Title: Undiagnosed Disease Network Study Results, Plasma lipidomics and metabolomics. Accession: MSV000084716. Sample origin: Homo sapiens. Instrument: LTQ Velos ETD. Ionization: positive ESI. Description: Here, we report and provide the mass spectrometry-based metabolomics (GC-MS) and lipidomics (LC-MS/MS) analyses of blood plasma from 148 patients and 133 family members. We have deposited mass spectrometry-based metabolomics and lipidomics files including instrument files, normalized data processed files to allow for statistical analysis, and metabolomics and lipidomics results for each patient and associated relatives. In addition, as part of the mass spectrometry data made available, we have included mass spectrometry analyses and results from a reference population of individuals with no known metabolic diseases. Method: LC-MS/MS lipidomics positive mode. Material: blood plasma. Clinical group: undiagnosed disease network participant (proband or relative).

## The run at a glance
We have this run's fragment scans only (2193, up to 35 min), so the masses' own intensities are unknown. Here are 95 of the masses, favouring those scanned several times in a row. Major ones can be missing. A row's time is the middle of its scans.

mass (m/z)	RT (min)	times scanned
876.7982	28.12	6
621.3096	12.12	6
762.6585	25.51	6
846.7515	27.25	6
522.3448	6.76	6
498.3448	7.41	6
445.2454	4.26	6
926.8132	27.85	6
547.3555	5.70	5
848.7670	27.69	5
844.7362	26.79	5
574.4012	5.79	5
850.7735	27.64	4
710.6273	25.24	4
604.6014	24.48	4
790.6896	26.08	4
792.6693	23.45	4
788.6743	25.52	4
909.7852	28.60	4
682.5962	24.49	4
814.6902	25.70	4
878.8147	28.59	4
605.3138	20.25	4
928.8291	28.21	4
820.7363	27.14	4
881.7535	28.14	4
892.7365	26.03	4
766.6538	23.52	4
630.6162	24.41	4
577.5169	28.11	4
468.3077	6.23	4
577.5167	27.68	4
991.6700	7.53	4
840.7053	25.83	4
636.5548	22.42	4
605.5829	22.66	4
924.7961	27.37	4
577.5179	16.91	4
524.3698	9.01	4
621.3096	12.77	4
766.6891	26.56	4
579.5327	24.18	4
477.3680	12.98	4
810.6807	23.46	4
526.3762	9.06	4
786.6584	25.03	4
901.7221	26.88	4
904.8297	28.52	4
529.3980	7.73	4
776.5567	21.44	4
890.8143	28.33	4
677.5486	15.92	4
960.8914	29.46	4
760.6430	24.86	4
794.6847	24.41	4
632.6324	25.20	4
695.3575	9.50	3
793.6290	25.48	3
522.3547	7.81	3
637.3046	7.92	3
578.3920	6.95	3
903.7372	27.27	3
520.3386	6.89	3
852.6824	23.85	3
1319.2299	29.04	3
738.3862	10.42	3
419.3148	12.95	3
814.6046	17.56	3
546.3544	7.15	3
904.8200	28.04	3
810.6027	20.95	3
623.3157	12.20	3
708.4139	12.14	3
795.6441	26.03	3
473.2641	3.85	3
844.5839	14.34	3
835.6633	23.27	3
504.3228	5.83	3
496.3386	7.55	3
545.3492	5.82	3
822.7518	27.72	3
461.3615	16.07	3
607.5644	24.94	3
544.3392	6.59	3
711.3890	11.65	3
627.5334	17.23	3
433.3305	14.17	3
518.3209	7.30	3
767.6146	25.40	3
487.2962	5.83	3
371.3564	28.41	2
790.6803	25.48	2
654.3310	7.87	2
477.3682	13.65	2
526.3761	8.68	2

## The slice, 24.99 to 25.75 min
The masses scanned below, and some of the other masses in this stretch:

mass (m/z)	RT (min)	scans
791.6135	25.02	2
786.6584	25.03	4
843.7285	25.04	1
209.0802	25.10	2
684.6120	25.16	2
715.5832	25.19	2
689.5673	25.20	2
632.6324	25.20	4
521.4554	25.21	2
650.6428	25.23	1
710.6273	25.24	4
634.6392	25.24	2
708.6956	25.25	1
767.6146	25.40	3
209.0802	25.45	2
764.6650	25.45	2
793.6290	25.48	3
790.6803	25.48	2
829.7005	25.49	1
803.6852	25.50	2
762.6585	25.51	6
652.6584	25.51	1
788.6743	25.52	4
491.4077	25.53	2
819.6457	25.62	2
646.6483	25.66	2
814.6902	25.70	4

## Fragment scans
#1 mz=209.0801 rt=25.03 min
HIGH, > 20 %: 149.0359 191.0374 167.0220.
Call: Tentative composition C11H13O4+. A better scan would help confirm this. Some main peaks are unassigned, so the spectrum may be mixed.

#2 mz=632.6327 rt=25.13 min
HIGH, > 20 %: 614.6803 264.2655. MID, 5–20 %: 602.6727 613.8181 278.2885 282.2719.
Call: The ion is C42H82NO2+. A better scan would help confirm this. Some main peaks are unassigned, so the spectrum may be mixed.

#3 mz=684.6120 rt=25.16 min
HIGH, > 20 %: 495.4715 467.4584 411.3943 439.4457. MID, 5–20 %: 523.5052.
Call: The ion is C41H82NO6+. A better scan would help confirm this.

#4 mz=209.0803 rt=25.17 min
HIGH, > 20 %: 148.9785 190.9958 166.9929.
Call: Tentative composition C11H13O4+. Some main peaks are unassigned, so the spectrum may be mixed.

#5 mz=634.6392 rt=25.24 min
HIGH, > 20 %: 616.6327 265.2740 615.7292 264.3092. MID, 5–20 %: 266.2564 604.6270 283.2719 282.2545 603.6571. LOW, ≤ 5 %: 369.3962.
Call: The ion is C42H82NO2+. What was isolated is the M+2 isotope of that ion.

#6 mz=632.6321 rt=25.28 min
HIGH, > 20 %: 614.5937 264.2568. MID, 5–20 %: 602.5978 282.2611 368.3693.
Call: Tentative composition C42H82NO2+. A better scan would help confirm this.

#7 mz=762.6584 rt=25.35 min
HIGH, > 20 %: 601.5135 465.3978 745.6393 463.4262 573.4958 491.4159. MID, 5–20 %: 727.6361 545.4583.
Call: The ion is C47H88NO6+.

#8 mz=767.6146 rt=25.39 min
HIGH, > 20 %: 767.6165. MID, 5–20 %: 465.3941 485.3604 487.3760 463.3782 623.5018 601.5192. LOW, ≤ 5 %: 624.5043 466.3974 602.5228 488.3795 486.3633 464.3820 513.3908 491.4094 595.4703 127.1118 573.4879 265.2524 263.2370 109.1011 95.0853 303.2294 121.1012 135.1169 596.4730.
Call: Tentative composition C47H84NaO6+.
Peak assignments: m/z 767.6165 precursor | m/z 623.5018 C39H68NaO4+ | m/z 601.5192 C39H69O4+ | m/z 595.4703 C37H64NaO4+ | m/z 573.4879 C37H65O4+ | m/z 491.4094 C31H55O4+ | m/z 465.3941 C29H53O4+ | m/z 463.3782 C29H51O4+ | m/z 303.2294 C18H32NaO2+ | m/z 265.2524 C18H33O+ | m/z 263.2370 C18H31O+ | m/z 135.1169 C10H15+ | m/z 127.1118 C8H15O+ | m/z 121.1012 C9H13+ | m/z 109.1011 C8H13+ | m/z 95.0853 C7H11+

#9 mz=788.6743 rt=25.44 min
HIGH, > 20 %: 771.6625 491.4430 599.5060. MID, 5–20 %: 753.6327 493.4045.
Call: Tentative composition C49H90NO6+. A better scan would help confirm this.

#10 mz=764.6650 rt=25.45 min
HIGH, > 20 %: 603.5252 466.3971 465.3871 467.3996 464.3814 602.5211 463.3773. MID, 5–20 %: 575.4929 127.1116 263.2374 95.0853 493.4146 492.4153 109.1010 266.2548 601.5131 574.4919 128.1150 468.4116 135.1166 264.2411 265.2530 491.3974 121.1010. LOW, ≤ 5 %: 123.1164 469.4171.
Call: Tentative composition C47H88NO6+. What was isolated is the M+2 isotope of that ion.

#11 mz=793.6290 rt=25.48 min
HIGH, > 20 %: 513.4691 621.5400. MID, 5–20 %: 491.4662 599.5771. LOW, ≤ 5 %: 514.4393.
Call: The ion is C49H86NaO6+. A better scan would help confirm this.

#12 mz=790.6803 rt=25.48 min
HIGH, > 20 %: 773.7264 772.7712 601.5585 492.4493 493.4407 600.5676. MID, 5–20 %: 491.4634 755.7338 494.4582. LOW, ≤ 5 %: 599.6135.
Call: Tentative composition C49H90NO6+. What was isolated is the M+2 isotope of that ion.

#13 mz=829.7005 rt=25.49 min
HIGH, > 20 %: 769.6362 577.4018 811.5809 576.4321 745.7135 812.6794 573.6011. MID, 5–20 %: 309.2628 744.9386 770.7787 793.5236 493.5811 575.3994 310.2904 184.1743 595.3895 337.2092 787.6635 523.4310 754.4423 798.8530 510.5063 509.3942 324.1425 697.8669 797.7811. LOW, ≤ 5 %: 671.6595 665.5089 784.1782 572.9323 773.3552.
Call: Tentative composition C51H93N2O6+. This ion alone may not settle the call.

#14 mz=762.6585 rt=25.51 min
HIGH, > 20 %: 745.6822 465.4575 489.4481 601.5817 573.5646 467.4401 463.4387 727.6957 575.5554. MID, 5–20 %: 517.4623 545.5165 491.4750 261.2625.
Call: Tentative composition C47H88NO6+. A better scan would help confirm this.

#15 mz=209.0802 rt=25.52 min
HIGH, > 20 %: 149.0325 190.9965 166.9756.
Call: Tentative composition C11H13O4+. Some main peaks are unassigned, so the spectrum may be mixed.

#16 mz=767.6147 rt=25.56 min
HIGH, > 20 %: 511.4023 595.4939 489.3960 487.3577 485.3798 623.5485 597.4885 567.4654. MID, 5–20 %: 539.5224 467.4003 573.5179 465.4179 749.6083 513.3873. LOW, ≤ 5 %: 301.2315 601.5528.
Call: The ion is C47H84NaO6+. A better scan would help confirm this.

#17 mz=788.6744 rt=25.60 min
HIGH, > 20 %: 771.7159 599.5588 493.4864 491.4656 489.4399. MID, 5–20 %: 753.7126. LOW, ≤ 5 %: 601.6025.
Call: The ion is C49H90NO6+. A better scan would help confirm this.

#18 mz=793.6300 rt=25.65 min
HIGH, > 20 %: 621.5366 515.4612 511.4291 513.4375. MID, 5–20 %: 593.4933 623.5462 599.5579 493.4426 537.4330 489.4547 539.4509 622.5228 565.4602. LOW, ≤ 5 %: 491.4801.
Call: The ion is C49H86NaO6+. A better scan would help confirm this.

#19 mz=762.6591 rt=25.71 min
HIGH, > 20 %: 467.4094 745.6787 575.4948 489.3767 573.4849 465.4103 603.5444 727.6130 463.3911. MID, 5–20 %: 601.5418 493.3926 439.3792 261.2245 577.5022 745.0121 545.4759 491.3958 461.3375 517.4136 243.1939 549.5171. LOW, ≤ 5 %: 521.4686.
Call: Tentative composition C47H88NO6+.

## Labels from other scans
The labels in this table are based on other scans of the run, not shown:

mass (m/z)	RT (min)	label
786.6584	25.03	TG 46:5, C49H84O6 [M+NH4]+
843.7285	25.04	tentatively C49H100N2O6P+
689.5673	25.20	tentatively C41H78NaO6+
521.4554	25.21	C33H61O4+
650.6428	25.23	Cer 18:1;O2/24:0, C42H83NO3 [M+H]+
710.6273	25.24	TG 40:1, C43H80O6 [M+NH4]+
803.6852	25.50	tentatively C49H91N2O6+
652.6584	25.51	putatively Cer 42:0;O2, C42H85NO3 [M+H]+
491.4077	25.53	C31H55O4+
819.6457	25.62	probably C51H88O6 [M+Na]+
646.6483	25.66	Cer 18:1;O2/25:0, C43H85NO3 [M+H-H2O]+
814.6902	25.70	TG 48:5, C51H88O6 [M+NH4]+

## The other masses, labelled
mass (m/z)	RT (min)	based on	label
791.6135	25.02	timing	probably [M+Na]+ of the molecule that gives 786.6584 (TG 46:5)
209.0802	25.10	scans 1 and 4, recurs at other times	tentatively C11H13O4+ (the spectrum may be mixed) (perhaps background, or a peak's tail)
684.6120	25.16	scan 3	probably C41H82NO6+
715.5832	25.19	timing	probably [M+Na]+ of the molecule that gives 710.6273 (TG 40:1)
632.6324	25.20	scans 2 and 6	probably C42H82NO2+ (the spectrum may be mixed)
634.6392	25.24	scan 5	perhaps an isotope peak of C42H82NO2+
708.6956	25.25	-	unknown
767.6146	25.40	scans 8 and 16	tentatively C47H84NaO6+
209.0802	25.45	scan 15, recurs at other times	tentatively C11H13O4+ (the spectrum may be mixed) (perhaps background, or a peak's tail)
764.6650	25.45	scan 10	perhaps an isotope peak of C47H88NO6+
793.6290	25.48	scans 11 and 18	probably C49H86NaO6+
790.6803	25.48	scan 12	perhaps an isotope peak of C49H90NO6+
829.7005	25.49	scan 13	tentatively C51H93N2O6+
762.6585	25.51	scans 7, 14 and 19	probably C47H88NO6+
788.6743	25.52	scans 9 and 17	tentatively C49H90NO6+

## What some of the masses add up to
- At 25.03 min, 2 masses probably come from one molecule, TG 46:5 (C49H84O6): 786.6584 [M+NH4]+ and 791.6135 [M+Na]+.
- At 25.24 min, 2 masses probably come from one molecule, TG 40:1 (C43H80O6): 710.6273 [M+NH4]+ and 715.5832 [M+Na]+.